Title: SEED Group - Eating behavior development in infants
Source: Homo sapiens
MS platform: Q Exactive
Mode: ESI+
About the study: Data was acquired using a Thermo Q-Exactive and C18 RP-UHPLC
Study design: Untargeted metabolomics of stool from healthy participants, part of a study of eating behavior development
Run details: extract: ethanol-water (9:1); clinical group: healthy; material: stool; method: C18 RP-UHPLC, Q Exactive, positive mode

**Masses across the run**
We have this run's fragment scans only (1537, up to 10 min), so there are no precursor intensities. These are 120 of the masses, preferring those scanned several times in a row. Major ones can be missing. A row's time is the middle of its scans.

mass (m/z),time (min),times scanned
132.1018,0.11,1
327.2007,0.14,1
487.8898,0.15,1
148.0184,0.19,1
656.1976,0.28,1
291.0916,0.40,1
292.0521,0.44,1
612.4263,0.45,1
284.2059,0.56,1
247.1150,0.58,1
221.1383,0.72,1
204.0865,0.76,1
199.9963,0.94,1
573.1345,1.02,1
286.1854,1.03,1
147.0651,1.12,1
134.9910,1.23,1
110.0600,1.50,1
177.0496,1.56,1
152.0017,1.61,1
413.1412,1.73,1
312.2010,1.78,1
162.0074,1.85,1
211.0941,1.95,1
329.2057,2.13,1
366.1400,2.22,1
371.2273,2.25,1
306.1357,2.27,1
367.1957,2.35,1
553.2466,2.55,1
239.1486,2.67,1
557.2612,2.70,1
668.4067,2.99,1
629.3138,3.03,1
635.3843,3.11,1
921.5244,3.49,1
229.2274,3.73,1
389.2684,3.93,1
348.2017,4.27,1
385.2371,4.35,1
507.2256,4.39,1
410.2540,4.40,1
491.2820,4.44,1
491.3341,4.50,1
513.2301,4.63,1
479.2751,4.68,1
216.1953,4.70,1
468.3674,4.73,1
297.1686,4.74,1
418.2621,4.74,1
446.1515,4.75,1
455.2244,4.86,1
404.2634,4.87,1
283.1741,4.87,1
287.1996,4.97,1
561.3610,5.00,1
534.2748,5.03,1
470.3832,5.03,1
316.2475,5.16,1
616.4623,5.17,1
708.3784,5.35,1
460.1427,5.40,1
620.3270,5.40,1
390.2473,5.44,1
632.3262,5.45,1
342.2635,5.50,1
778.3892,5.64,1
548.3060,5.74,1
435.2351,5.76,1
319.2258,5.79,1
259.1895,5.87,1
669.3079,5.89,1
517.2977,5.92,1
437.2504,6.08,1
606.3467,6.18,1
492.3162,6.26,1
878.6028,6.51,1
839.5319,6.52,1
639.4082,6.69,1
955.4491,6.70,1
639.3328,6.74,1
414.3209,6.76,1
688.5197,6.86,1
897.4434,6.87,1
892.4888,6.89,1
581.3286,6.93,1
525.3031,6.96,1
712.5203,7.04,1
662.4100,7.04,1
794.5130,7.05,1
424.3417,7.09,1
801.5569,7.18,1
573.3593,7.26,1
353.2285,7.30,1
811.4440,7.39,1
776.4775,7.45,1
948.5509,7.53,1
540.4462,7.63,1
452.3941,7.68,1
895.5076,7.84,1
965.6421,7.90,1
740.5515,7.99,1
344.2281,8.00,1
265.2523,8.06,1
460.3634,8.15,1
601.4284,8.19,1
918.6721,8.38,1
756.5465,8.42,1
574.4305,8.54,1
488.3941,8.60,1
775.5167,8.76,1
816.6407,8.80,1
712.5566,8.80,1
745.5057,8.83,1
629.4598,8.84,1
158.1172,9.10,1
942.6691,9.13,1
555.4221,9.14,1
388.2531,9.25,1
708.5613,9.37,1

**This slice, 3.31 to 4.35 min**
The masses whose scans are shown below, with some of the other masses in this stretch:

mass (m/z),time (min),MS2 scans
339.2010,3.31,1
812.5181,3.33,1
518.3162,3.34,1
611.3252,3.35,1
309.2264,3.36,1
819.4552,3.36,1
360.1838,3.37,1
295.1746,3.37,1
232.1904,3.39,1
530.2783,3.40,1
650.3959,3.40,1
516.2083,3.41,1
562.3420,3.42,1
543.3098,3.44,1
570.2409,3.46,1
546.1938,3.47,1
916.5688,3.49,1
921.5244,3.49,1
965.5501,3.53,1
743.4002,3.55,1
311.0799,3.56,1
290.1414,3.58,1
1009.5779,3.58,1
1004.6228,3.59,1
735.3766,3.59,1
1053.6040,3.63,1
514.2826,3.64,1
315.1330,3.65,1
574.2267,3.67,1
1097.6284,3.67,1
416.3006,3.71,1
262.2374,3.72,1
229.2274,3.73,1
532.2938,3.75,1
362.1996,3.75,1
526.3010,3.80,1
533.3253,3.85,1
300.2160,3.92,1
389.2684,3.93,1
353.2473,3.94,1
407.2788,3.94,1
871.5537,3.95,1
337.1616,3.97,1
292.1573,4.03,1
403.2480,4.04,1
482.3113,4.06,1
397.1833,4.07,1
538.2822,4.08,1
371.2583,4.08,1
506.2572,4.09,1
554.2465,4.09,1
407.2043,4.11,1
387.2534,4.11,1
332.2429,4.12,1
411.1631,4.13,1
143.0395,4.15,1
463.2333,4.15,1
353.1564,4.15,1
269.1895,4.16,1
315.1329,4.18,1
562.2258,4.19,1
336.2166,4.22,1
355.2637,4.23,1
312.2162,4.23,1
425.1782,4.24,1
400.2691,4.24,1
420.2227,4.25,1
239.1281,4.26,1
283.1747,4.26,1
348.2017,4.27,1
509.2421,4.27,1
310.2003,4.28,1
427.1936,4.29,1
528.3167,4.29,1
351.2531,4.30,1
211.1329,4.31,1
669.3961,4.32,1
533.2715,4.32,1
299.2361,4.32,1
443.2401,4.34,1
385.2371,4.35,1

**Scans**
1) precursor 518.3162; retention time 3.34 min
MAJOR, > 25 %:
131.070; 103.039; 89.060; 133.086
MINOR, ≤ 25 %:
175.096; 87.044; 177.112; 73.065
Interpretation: C22H48NO12+; most likely C22H44O12 as [M+NH4]+. No structure assigned. Confidence 0.99.
Candidates for C22H44O12 [M+NH4]+, with the chance of each: CCOC(=O)COCCOCCOCCOCCOCCOCCOCCOCCOCCO (in silico): 0.16; COC(=O)CCOCCOCCOCCOCCOCCOCCOCCOCCOCCO: 0.04; not listed: 0.80
Fragment ions: 87.044: C4H7O2+; 89.060: C4H9O2+; 103.039: C4H7O3+; 131.070: C6H11O3+; 175.096: C8H15O4+; 177.112: C8H17O4+

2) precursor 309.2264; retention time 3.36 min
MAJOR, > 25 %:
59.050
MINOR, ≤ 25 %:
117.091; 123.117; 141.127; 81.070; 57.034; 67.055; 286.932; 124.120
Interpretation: C15H33O6+; most likely C15H32O6 as [M+H]+. No structure assigned. Confidence 0.96.
Candidates for C15H32O6 [M+H]+, with the chance of each: PPG (5), CC(O)COC(C)COC(C)COC(C)COC(C)CO: 0.28; CC(O)COCC(C)OC(C)COCC(C)OC(C)CO: 0.08; CC(O)COC(C)COCC(C)OCC(C)OCC(C)O: 0.04; OCCCOCCCOCCCOCCCOCCCO: 0.03; not listed: 0.57
Fragment ions: 57.034: C3H5O+; 59.050: C3H7O+; 67.055: C5H7+; 81.070: C6H9+; 117.091: C6H13O2+; 123.117: C9H15+; 141.127: C9H17O+

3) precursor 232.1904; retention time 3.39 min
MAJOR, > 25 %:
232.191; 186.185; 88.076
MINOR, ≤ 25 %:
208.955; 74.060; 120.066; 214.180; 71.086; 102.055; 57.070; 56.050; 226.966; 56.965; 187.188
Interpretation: C12H26NO3+; most likely C12H25NO3 as [M+H]+. No structure assigned. Confidence 0.97.
Candidates for C12H25NO3 [M+H]+, with the chance of each: CCCCCCCCN(CCO)CC(=O)O (in silico): 0.15; not listed: 0.85
Fragment ions: 56.050: C3H6N+; 57.070: C4H9+; 71.086: C5H11+; 74.060: C3H8NO+; 88.076: C4H10NO+; 102.055: C4H8NO2+; 120.066: C4H10NO3+; 186.185: C11H24NO+ (loss of CH2O2); 214.180: C12H24NO2+ (loss of H2O); 232.191: C12H26NO3+ (precursor)

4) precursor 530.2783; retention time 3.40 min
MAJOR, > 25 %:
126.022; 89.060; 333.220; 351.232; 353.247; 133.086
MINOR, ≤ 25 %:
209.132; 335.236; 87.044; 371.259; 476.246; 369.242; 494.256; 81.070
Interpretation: Tentative composition C26H44NO8S+. Confidence 0.82.
Fragment ions: 81.070: C6H9+; 87.044: C4H7O2+; 89.060: C4H9O2+; 126.022: C2H8NO3S+; 209.132: C16H17+; 333.220: C24H29O+; 335.236: C24H31O+; 351.232: C24H31O2+; 353.247: C24H33O2+; 369.242: C24H33O3+; 371.259: C24H35O3+; 476.246: C26H38NO5S+ (loss of 3 H2O); 494.256: C26H40NO6S+ (loss of 2 H2O)

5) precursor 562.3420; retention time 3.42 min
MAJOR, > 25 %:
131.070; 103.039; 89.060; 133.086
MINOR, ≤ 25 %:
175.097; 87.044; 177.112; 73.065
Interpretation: C24H52NO13+; most likely C24H48O13 as [M+NH4]+. No structure assigned. Confidence 0.99.
Candidates for C24H48O13 [M+NH4]+, with the chance of each: CCOC(=O)COCCOCCOCCOCCOCCOCCOCCOCCOCCOCCO (in silico): 0.19; not listed: 0.81
Fragment ions: 87.044: C4H7O2+; 89.060: C4H9O2+; 103.039: C4H7O3+; 131.070: C6H11O3+; 175.097: C8H15O4+; 177.112: C8H17O4+

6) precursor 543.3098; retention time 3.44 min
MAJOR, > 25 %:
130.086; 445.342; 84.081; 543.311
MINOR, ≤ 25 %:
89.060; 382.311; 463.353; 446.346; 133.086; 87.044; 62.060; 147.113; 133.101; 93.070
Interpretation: Tentative composition C27H47N2O7S+. This ion alone may not settle the call. Confidence 0.51.
Fragment ions: 62.060: C2H8NO+; 84.081: C5H10N+; 87.044: C4H7O2+; 130.086: C6H12NO2+; 147.113: C6H15N2O2+; 382.311: C26H40NO+; 445.342: C27H45N2O3+ (loss of H2O4S); 463.353: C27H47N2O4+ (loss of SO3); 543.311: C27H47N2O7S+ (precursor)

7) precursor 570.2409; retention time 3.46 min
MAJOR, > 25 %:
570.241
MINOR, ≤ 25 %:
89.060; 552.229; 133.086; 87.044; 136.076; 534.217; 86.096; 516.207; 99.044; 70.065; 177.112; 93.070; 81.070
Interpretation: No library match. Ranked ion formulas (unconfirmed): C23H40NO15+, score 0.69. Assuming C23H40NO15+: assigned ions: 552.229 C23H38NO14+, 534.217 C23H36NO13+, 516.207 C23H34NO12+, 177.112 C8H17O4+, 136.076 C8H10NO+, 99.044 C5H7O2+, 93.070 C7H9+, 89.060 C4H9O2+, 87.044 C4H7O2+, 86.096 C5H12N+, 81.070 C6H9+, 70.065 C4H8N+. Mass differences fit H2O to 552.229.

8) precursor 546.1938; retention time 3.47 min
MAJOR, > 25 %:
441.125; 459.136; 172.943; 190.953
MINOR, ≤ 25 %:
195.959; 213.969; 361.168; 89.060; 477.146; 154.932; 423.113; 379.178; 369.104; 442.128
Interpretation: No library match. No confident formula. By mass alone: 89.060 C4H9O2+.

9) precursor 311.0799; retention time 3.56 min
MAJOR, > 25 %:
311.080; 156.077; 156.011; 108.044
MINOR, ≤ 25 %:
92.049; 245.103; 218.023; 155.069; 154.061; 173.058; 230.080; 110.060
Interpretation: Neutral formula C12H14N4O4S ([M+H]+); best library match Sulfadimethoxine, SMILES COc1cc(NS(=O)(=O)c2ccc(N)cc2)nc(OC)n1. Alternative with the same formula: Sulfadoxine (COc1ncnc(NS(=O)(=O)c2ccc(N)cc2)c1OC).
Fragment ions: 92.049: C6H6N+; 108.044: C6H6NO+; 110.060: C6H8NO+; 154.061: C6H8N3O2+; 156.011: C6H6NO2S+; 156.077: C6H10N3O2+; 218.023: C6H8N3O4S+ (loss of C6H7N); 245.103: C12H13N4O2+ (loss of H2O2S); 311.080: C12H15N4O4S+ (precursor)

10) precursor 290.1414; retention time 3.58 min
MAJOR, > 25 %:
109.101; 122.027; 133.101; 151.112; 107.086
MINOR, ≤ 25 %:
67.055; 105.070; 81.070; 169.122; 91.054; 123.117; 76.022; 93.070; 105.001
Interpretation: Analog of 3-hydroxydecanoyl cysteine (CCCCCCCC(O)CC(=O)NC(CS)C(=O)O); mass difference -2.0157, -H2. 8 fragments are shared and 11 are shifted. Ion C13H24NO4S+, neutral C13H23NO4S. The formula is firmer than the structure.
Fragment ions: 67.055: C5H7+; 76.022: C2H6NS+; 81.070: C6H9+; 91.054: C7H7+; 93.070: C7H9+; 105.001: C3H5O2S+; 105.070: C8H9+; 107.086: C8H11+; 109.101: C8H13+; 122.027: C3H8NO2S+; 123.117: C9H15+; 151.112: C10H15O+

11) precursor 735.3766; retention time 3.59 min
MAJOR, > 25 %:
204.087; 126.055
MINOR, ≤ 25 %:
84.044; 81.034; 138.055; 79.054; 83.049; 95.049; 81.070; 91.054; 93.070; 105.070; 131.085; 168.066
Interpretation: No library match. No confident formula. By mass alone: 168.066 C8H10NO3+, 138.055 C7H8NO2+, 131.085 C10H11+, 126.055 C6H8NO2+, 105.070 C8H9+, 95.049 C6H7O+, 93.070 C7H9+, 91.054 C7H7+, 84.044 C4H6NO+, 83.049 C5H7O+, 81.070 C6H9+, 81.034 C5H5O+, 79.054 C6H7+. Commonly read as 84.044 (glutamate or glutamine fragment), though other structures fit.

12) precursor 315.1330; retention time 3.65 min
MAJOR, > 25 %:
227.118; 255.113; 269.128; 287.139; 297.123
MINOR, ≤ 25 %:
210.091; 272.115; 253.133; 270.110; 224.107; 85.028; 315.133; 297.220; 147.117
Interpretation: C17H19N2O4+; most likely C17H18N2O4 as [M+H]+. No structure assigned. Confidence 0.94.
Candidates for C17H18N2O4 [M+H]+, with the chance of each: C=CC1=C(C)C(=O)NC1=Cc1[nH]c(C=O)c(CCC(=O)O)c1C: 0.18; C=CC1=C(C)C(=Cc2[nH]c(C=O)c(CCC(=O)O)c2C)NC1=O: 0.09; not listed: 0.73
Fragment ions: 85.028: C4H5O2+; 147.117: C11H15+; 210.091: C14H12NO+; 224.107: C15H14NO+ (loss of C2H5NO3); 227.118: C14H15N2O+ (loss of C3H4O3); 253.133: C16H17N2O+ (loss of CH2O3); 255.113: C15H15N2O2+ (loss of C2H4O2); 269.128: C16H17N2O2+ (loss of CH2O2); 272.115: C15H16N2O3+•; 287.139: C16H19N2O3+ (loss of CO); 297.123: C17H17N2O3+ (loss of H2O); 315.133: C17H19N2O4+ (precursor)

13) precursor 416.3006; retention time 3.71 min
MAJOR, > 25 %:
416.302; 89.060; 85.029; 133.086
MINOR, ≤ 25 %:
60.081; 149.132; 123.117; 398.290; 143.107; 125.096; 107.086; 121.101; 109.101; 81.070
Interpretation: Fragments are those of a acylcarnitine. Mass fits CAR 15:1;O2, C22H41NO6, as [M+H]+.
Fragment ions: 60.081: C3H10N+; 81.070: C6H9+; 85.029: C4H5O2+; 107.086: C8H11+; 109.101: C8H13+; 123.117: C9H15+; 125.096: C8H13O+; 143.107: C8H15O2+; 149.132: C11H17+; 398.290: C22H40NO5+ (loss of H2O); 416.302: C22H42NO6+ (precursor)

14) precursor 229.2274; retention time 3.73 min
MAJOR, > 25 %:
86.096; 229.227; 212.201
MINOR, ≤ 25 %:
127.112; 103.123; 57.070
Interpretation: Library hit: CCCCCCCC(=O)NCCCCCN; C13H28N2O; [M+H]+.
Fragment ions: 57.070: C4H9+ from *CCCC; 86.096: C5H12N+ from *CCCCCN; 103.123: C5H15N2+ from *NCCCCCN; 127.112: C8H15O+ from *C(=O)CCCCCCC; 212.201: C13H26NO+ (loss of NH3); 229.227: C13H29N2O+ (precursor)

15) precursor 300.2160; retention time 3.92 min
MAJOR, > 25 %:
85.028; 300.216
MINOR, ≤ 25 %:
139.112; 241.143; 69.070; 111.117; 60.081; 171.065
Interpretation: acylcarnitine; CAR 9:1; C16H29NO4; [M+H]+.
Fragment ions: 60.081: C3H10N+; 69.070: C5H9+; 85.028: C4H5O2+; 111.117: C8H15+; 139.112: C9H15O+; 241.143: C13H21O4+ (loss of C3H9N); 300.216: C16H30NO4+ (precursor)

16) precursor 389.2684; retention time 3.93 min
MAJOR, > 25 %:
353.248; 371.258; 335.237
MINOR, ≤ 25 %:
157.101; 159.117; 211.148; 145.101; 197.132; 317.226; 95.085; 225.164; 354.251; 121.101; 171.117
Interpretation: The ion is C24H37O4+. Confidence 1.00. Likely class: Steroids and steroid derivatives.
Fragment ions: 95.085: C7H11+; 145.101: C11H13+; 157.101: C12H13+; 159.117: C12H15+; 171.117: C13H15+; 197.132: C15H17+; 211.148: C16H19+; 225.164: C17H21+; 317.226: C24H29+; 335.237: C24H31O+ (loss of 3 H2O); 353.248: C24H33O2+ (loss of 2 H2O); 371.258: C24H35O3+ (loss of H2O)

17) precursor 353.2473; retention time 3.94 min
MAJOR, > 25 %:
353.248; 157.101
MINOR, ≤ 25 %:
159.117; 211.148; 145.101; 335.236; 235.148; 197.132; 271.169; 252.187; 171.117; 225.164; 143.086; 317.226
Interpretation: The ion is C24H33O2+. Possibly formed in the source. Confidence 1.00.
Fragment ions: 143.086: C11H11+; 145.101: C11H13+; 157.101: C12H13+; 159.117: C12H15+; 171.117: C13H15+; 197.132: C15H17+; 211.148: C16H19+; 225.164: C17H21+; 235.148: C18H19+; 252.187: C19H24+•; 271.169: C18H23O2+ (loss of C6H10); 317.226: C24H29+ (loss of 2 H2O); 335.236: C24H31O+ (loss of H2O); 353.248: C24H33O2+ (precursor)

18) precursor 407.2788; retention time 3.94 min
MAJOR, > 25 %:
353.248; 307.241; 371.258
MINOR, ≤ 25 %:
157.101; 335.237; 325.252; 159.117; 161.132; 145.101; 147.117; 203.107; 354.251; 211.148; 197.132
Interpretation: Likely 3-alpha-7-beta-12-keto, CC(CCC(=O)O)C1CCC2C3C(O)CC4CC(O)CCC4(C)C3CC(=O)C12C (C24H38O5, [M+H]+). Confidence 0.72.
Candidates for C24H38O5 [M+H]+, with the chance of each: 3-alpha-7-beta-12-keto, CC(CCC(=O)O)C1CCC2C3C(O)CC4CC(O)CCC4(C)C3CC(=O)C12C: 0.72; not listed: 0.28
Fragment ions: 145.101: C11H13+; 147.117: C11H15+; 157.101: C12H13+; 159.117: C12H15+; 161.132: C12H17+; 197.132: C15H17+; 203.107: C13H15O2+; 211.148: C16H19+; 307.241: C23H31+; 325.252: C23H33O+; 335.237: C24H31O+; 353.248: C24H33O2+ (loss of 3 H2O); 371.258: C24H35O3+ (loss of 2 H2O)

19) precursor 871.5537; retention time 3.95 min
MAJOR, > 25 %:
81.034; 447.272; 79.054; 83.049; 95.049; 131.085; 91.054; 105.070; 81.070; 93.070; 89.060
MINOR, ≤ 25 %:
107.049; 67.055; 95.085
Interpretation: Tentative composition C48H80NaO12+. This ion alone may not settle the call. Confidence 0.73.
Fragment ions: 67.055: C5H7+; 79.054: C6H7+; 81.034: C5H5O+; 81.070: C6H9+; 83.049: C5H7O+; 91.054: C7H7+; 93.070: C7H9+; 95.049: C6H7O+; 95.085: C7H11+; 105.070: C8H9+; 107.049: C7H7O+; 131.085: C10H11+

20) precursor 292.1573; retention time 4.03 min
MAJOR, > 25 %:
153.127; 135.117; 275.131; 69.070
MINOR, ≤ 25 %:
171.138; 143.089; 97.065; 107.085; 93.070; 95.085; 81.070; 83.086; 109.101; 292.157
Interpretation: The ion is C13H26NO4S+. Confidence 0.99.
Fragment ions: 69.070: C5H9+; 81.070: C6H9+; 83.086: C6H11+; 93.070: C7H9+; 95.085: C7H11+; 97.065: C6H9O+; 107.085: C8H11+; 109.101: C8H13+; 135.117: C10H15+; 143.089: C8H15S+; 153.127: C10H17O+; 171.138: C10H19O2+; 275.131: C13H23O4S+ (loss of NH3); 292.157: C13H26NO4S+ (precursor)

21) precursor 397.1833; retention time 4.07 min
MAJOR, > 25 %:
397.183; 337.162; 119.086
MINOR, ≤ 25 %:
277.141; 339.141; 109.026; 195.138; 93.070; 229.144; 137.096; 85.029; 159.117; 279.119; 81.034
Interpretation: C18H30NaO8+; most likely C18H30O8 as [M+Na]+. No structure assigned. Confidence 0.99.
Fragment ions: 81.034: C5H5O+; 85.029: C4H5O2+; 93.070: C7H9+; 109.026: C4H6NaO2+; 119.086: C9H11+; 137.096: C9H13O+; 159.117: C12H15+; 195.138: C12H19O2+; 229.144: C12H21O4+; 277.141: C14H22NaO4+; 279.119: C13H20NaO5+; 337.162: C16H26NaO6+ (loss of C2H4O2); 339.141: C15H24NaO7+ (loss of C3H6O); 397.183: C18H30NaO8+ (precursor)

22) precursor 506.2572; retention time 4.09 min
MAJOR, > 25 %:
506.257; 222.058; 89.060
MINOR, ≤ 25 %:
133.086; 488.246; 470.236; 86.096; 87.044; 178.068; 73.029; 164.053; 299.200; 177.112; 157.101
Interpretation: Tentative composition C27H40NO6S+. Confidence 0.70.
Candidates for C27H39NO6S [M+H]+, with the chance of each: CC1=CCC(C(C)=Cc2csc(CO)n2)OC(=O)CC(O)C(C)(C)C(=O)C(C)C(O)C(C)C=CC1 (in silico): 0.04; C=C1CCCC2(C)OC2CC(C(C)=Cc2csc(C)n2)OC(=O)CC(O)C(C)(C)C(=O)C(C)C1O: 0.04; CC1=CCC(C(C)=Cc2csc(C)n2)OC(=O)CC(O)C(C)(C)C(=O)C(C)C(O)C(C)CCC1=O: 0.04; not listed: 0.88
Fragment ions: 73.029: C3H5O2+; 86.096: C5H12N+; 87.044: C4H7O2+; 157.101: C12H13+; 164.053: C9H10NS+; 178.068: C10H12NS+; 222.058: C11H12NO2S+; 299.200: C20H27O2+; 470.236: C27H36NO4S+ (loss of 2 H2O); 488.246: C27H38NO5S+ (loss of H2O); 506.257: C27H40NO6S+ (precursor)

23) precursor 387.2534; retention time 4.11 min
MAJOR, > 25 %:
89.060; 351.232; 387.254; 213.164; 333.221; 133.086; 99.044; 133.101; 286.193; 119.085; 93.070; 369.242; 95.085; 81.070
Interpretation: The ion is C24H35O4+. Confidence 0.98.
Fragment ions: 81.070: C6H9+; 93.070: C7H9+; 95.085: C7H11+; 99.044: C5H7O2+; 119.085: C9H11+; 213.164: C16H21+; 286.193: C19H26O2+•; 333.221: C24H29O+ (loss of 3 H2O); 351.232: C24H31O2+ (loss of 2 H2O); 369.242: C24H33O3+ (loss of H2O); 387.254: C24H35O4+ (precursor)

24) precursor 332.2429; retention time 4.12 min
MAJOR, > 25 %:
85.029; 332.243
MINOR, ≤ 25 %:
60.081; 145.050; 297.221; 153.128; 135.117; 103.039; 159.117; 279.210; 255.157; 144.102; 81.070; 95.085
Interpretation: Fragments are those of a acylcarnitine. Mass fits CAR 10:0;O, C17H33NO5, as [M+H]+.
Fragment ions: 60.081: C3H10N+; 85.029: C4H5O2+; 103.039: C4H7O3+; 135.117: C10H15+; 145.050: C6H9O4+; 153.128: C10H17O+; 159.117: C12H15+; 332.243: C17H34NO5+ (precursor)

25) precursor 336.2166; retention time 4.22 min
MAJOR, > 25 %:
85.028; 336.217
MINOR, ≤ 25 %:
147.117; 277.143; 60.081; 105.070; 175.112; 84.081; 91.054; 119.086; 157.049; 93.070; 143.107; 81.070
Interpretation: The ion is C19H30NO4+. Confidence 1.00.
Fragment ions: 60.081: C3H10N+; 84.081: C5H10N+; 85.028: C4H5O2+; 91.054: C7H7+; 105.070: C8H9+; 119.086: C9H11+; 147.117: C11H15+; 157.049: C7H9O4+; 175.112: C12H15O+; 277.143: C16H21O4+ (loss of C3H9N); 336.217: C19H30NO4+ (precursor)

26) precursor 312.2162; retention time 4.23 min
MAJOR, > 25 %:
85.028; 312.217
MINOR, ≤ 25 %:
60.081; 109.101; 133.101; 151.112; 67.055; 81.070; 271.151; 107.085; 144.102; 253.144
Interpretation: Level 3: CAR 10:2 | C17H29NO4 | [M+H]+.
Fragment ions: 60.081: C3H10N+; 67.055: C5H7+; 81.070: C6H9+; 85.028: C4H5O2+; 107.085: C8H11+; 109.101: C8H13+; 151.112: C10H15O+; 312.217: C17H30NO4+ (precursor)

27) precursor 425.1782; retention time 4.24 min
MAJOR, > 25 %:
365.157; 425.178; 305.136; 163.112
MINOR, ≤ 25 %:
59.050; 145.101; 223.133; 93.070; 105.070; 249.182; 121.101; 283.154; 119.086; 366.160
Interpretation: C19H30NaO9+; most likely C19H30O9 as [M+Na]+. No structure assigned. Confidence 0.96.
Candidates for C19H30O9 [M+Na]+, with the chance of each: CCC(OC(C)=O)C(C)C1OC(OC(C)=O)(C(=O)OC)CC(OC(C)=O)C1C: 0.07; CC(=O)OCC(OC(C)=O)C(OC(C)=O)C1OC(C)(C)CC(OC(C)=O)C1C: 0.05; CCC(OC(C)=O)C(OC(C)=O)C1OC(C)(C(=O)OC)CC(OC(C)=O)C1C: 0.04; CCC(OC(C)=O)C(OC(C)=O)C1OC(OC(C)=O)(C(=O)OC)CC(C)C1C: 0.04; not listed: 0.80
Fragment ions: 59.050: C3H7O+; 93.070: C7H9+; 105.070: C8H9+; 119.086: C9H11+; 145.101: C11H13+; 163.112: C11H15O+; 223.133: C13H19O3+; 249.182: C14H26NaO2+; 283.154: C15H23O5+; 305.136: C15H22NaO5+; 365.157: C17H26NaO7+ (loss of C2H4O2); 425.178: C19H30NaO9+ (precursor)

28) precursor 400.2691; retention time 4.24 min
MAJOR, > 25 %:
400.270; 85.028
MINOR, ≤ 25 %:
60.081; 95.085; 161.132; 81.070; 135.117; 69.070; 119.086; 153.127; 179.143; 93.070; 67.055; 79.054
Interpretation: [M+H]+ of CAR 14:2;O2, C21H37NO6 (rule-based lipid annotation). Only the carbons, unsaturation and extra oxygens of the chain are known.
Fragment ions: 60.081: C3H10N+; 67.055: C5H7+; 69.070: C5H9+; 79.054: C6H7+; 81.070: C6H9+; 85.028: C4H5O2+; 93.070: C7H9+; 95.085: C7H11+; 119.086: C9H11+; 135.117: C10H15+; 153.127: C10H17O+; 161.132: C12H17+; 179.143: C12H19O+; 400.270: C21H38NO6+ (precursor)

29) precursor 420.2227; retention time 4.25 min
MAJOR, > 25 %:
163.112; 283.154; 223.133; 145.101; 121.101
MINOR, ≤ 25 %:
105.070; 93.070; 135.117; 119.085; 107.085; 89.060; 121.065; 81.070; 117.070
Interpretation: Elutes with scan 27, and the two masses fit one molecule, C19H30O9, as [M+Na]+ there and [M+NH4]+ here. So this ion is probably C19H34NO9+.
Candidates for C19H30O9 [M+NH4]+, with the chance of each: CC(=O)OCC(OC(C)=O)C(OC(C)=O)C1OC(C)(C)CC(OC(C)=O)C1C: 0.07; CCC(OC(C)=O)C(C)C1OC(OC(C)=O)(C(=O)OC)CC(OC(C)=O)C1C: 0.03; not listed: 0.90
Fragment ions: 81.070: C6H9+; 89.060: C4H9O2+; 93.070: C7H9+; 105.070: C8H9+; 107.085: C8H11+; 117.070: C9H9+; 119.085: C9H11+; 121.065: C8H9O+; 135.117: C10H15+; 145.101: C11H13+; 163.112: C11H15O+; 223.133: C13H19O3+; 283.154: C15H23O5+

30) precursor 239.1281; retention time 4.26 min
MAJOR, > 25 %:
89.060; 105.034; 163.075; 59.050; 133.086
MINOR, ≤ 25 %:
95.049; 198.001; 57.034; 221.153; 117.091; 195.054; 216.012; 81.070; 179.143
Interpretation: C13H19O4+; most likely C13H18O4 as [M+H]+. No structure assigned. Confidence 0.97.
Fragment ions: 57.034: C3H5O+; 59.050: C3H7O+; 89.060: C4H9O2+; 95.049: C6H7O+; 105.034: C7H5O+; 117.091: C6H13O2+; 163.075: C10H11O2+ (loss of C3H8O2)

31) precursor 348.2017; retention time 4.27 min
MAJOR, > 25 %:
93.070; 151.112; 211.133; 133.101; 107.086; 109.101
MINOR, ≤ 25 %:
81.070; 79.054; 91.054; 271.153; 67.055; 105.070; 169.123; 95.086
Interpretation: C16H30NO7+; most likely C16H26O7 as [M+NH4]+. No structure assigned. Confidence 0.99.
Fragment ions: 67.055: C5H7+; 79.054: C6H7+; 81.070: C6H9+; 91.054: C7H7+; 93.070: C7H9+; 95.086: C7H11+; 105.070: C8H9+; 107.086: C8H11+; 109.101: C8H13+; 151.112: C10H15O+; 169.123: C10H17O2+; 211.133: C12H19O3+; 271.153: C14H23O5+ (loss of C2H7NO2)

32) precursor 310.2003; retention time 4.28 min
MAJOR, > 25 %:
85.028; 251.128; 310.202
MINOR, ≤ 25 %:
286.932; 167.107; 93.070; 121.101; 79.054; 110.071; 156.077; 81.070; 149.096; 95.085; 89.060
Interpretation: [M+H]+ of CAR 10:3, C17H27NO4 (rule-based lipid annotation). Double-bond position and branching are not determined.
Fragment ions: 79.054: C6H7+; 81.070: C6H9+; 85.028: C4H5O2+; 93.070: C7H9+; 95.085: C7H11+; 149.096: C10H13O+; 167.107: C10H15O2+; 251.128: C14H19O4+ (loss of C3H9N); 310.202: C17H28NO4+ (precursor)

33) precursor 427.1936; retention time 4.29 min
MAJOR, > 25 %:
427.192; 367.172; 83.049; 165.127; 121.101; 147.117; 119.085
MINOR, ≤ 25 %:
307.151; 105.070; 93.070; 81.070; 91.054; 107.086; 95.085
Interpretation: C19H32NaO9+; most likely C19H32O9 as [M+Na]+. No structure assigned. Confidence 0.97.
Fragment ions: 81.070: C6H9+; 83.049: C5H7O+; 91.054: C7H7+; 93.070: C7H9+; 95.085: C7H11+; 105.070: C8H9+; 107.086: C8H11+; 119.085: C9H11+; 147.117: C11H15+; 165.127: C11H17O+; 307.151: C15H24NaO5+; 367.172: C17H28NaO7+ (loss of C2H4O2); 427.192: C19H32NaO9+ (precursor)

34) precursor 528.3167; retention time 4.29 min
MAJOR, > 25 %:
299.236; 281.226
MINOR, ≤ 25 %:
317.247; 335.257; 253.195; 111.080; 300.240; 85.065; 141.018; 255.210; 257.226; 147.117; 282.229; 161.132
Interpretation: C27H46NO9+; most likely C27H42O9 as [M+NH4]+. No structure assigned. Confidence 0.95.
Fragment ions: 85.065: C5H9O+; 111.080: C7H11O+; 141.018: C6H5O4+; 147.117: C11H15+; 161.132: C12H17+; 253.195: C19H25+; 255.210: C19H27+; 257.226: C19H29+; 281.226: C21H29+; 299.236: C21H31O+; 317.247: C21H33O2+; 335.257: C21H35O3+

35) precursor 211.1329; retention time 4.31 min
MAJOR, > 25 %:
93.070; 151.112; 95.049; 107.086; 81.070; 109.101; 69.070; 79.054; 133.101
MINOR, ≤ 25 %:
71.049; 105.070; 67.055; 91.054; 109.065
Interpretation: The ion is C12H19O3+. Confidence 1.00.
Fragment ions: 67.055: C5H7+; 69.070: C5H9+; 71.049: C4H7O+; 79.054: C6H7+; 81.070: C6H9+; 91.054: C7H7+; 93.070: C7H9+; 95.049: C6H7O+; 105.070: C8H9+; 107.086: C8H11+; 109.065: C7H9O+; 109.101: C8H13+; 151.112: C10H15O+ (loss of C2H4O2)

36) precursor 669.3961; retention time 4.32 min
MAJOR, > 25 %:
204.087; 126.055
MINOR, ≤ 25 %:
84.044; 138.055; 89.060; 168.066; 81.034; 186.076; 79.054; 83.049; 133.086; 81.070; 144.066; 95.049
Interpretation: Tentative composition C34H57N2O11+. Confidence 0.65.
Candidates for C34H56N2O11 [M+H]+, with the chance of each: CC(=O)NC1C(OC2CCC3(C)C(C2)CC(O)C2C3CC(O)C3(C)C(C(C)CCC(=O)NCC(=O)O)CCC23)OC(CO)C(O)C1O: 0.16; not listed: 0.84
Fragment ions: 79.054: C6H7+; 81.034: C5H5O+; 81.070: C6H9+; 83.049: C5H7O+; 84.044: C4H6NO+; 89.060: C4H9O2+; 126.055: C6H8NO2+; 138.055: C7H8NO2+; 144.066: C6H10NO3+; 168.066: C8H10NO3+; 186.076: C8H12NO4+; 204.087: C8H14NO5+

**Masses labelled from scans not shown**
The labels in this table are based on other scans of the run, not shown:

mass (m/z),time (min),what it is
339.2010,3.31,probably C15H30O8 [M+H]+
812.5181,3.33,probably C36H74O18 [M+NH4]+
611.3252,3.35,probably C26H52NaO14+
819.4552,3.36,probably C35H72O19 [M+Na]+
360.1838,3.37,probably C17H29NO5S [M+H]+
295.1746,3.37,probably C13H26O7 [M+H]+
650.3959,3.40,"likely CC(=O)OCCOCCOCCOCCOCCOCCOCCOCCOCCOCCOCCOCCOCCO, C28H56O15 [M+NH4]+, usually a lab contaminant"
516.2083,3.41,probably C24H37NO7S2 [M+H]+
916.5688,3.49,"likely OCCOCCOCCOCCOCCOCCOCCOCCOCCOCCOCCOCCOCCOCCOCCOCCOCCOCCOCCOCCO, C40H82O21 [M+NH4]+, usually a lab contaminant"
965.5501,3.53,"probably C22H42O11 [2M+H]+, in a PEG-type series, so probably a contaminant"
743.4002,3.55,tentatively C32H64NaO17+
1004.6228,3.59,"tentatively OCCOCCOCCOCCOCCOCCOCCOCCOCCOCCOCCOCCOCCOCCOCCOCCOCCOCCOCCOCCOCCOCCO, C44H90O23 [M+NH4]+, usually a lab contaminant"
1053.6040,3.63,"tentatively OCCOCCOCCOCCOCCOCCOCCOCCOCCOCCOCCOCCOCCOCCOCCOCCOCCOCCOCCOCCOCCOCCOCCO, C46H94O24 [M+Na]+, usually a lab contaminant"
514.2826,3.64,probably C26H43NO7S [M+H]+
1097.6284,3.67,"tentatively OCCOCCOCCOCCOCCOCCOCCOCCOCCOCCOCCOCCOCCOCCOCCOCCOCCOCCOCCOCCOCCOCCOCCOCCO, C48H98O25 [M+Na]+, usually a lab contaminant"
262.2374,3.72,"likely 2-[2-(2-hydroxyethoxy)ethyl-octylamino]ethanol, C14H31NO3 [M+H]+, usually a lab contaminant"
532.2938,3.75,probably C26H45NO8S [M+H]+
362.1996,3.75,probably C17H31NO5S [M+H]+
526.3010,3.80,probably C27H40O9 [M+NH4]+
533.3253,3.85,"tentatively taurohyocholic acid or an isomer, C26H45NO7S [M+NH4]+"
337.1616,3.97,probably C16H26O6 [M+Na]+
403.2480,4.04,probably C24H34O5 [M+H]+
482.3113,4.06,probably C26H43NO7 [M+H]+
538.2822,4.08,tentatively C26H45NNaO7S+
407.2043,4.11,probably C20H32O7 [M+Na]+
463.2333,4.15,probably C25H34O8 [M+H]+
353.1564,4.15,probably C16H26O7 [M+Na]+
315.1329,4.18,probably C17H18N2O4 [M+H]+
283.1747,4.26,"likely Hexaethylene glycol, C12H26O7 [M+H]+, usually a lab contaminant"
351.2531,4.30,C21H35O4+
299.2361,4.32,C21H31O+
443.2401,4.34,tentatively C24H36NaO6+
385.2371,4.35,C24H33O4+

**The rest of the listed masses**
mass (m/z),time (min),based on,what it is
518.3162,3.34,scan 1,probably C22H44O12 [M+NH4]+
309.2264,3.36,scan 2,probably C15H32O6 [M+H]+
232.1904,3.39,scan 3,probably C12H25NO3 [M+H]+
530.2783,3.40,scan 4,tentatively C26H44NO8S+
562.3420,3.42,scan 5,probably C24H48O13 [M+NH4]+
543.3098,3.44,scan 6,tentatively C27H47N2O7S+
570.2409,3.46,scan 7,unassigned
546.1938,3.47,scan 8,unassigned
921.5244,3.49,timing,"probably [M+Na]+ of the molecule that gives 916.5688 (C40H82O21), usually a lab contaminant"
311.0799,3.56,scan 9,"putatively Sulfadimethoxine or an isomer, C12H14N4O4S [M+H]+, often an added standard"
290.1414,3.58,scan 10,C13H24NO4S+
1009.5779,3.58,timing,"probably [M+Na]+ of the molecule that gives 1004.6228 (C44H90O23), usually a lab contaminant"
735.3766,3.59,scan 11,unassigned
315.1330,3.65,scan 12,probably C17H18N2O4 [M+H]+
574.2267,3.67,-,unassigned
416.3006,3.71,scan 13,"CAR 15:1;O2, C22H41NO6 [M+H]+"
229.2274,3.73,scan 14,"putatively CCCCCCCC(=O)NCCCCCN, C13H28N2O [M+H]+"
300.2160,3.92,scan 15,"CAR 9:1, C16H29NO4 [M+H]+"
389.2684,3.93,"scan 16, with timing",probably [M+H-H2O]+ of the molecule that gives 407.2788 (likely 3-alpha-7-beta-12-keto)
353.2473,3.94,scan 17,C24H33O2+
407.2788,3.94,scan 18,"likely 3-alpha-7-beta-12-keto, C24H38O5 [M+H]+"
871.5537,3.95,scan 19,tentatively C48H80NaO12+
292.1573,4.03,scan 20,C13H26NO4S+
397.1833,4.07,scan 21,probably C18H30O8 [M+Na]+
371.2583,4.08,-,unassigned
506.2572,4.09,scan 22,tentatively C27H40NO6S+
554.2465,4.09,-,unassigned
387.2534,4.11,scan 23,C24H35O4+
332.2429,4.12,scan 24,"CAR 10:0;O, C17H33NO5 [M+H]+"
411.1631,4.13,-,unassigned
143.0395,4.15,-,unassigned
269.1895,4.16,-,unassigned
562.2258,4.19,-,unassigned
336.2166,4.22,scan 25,C19H30NO4+
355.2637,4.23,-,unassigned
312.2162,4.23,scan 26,"CAR 10:2, C17H29NO4 [M+H]+"
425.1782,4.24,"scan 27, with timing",probably [M+Na]+ of the molecule that gives 420.2227 (C19H30O9)
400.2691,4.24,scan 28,"CAR 14:2;O2, C21H37NO6 [M+H]+"
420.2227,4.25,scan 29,probably C19H30O9 [M+NH4]+
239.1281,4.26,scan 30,probably C13H18O4 [M+H]+
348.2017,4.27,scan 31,probably C16H26O7 [M+NH4]+
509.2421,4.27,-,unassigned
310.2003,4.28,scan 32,"CAR 10:3, C17H27NO4 [M+H]+"
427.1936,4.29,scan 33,probably C19H32O9 [M+Na]+
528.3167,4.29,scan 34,probably C27H42O9 [M+NH4]+
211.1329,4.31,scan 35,C12H19O3+
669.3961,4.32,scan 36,tentatively C34H57N2O11+
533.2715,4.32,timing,probably [M+Na]+ of the molecule that gives 528.3167 (C27H42O9)

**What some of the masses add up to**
- At 3.49 min, 2 masses probably come from one molecule, likely OCCOCCOCCOCCOCCOCCOCCOCCOCCOCCOCCOCCOCCOCCOCCOCCOCCOCCOCCOCCO (C40H82O21), usually a lab contaminant: 916.5688 [M+NH4]+ and 921.5244 [M+Na]+.
- At 3.59 min, 2 masses probably come from one molecule, tentatively OCCOCCOCCOCCOCCOCCOCCOCCOCCOCCOCCOCCOCCOCCOCCOCCOCCOCCOCCOCCOCCOCCO (C44H90O23), usually a lab contaminant: 1004.6228 [M+NH4]+ and 1009.5779 [M+Na]+.
- At 3.94 min, 2 masses probably come from one molecule, likely 3-alpha-7-beta-12-keto (C24H38O5): 407.2788 [M+H]+ and 389.2684 [M+H-H2O]+.
- At 4.25 min, 2 masses probably come from one molecule, C19H30O9: 420.2227 [M+NH4]+ and 425.1782 [M+Na]+.
- At 4.29 min, 2 masses probably come from one molecule, C27H42O9: 528.3167 [M+NH4]+ and 533.2715 [M+Na]+.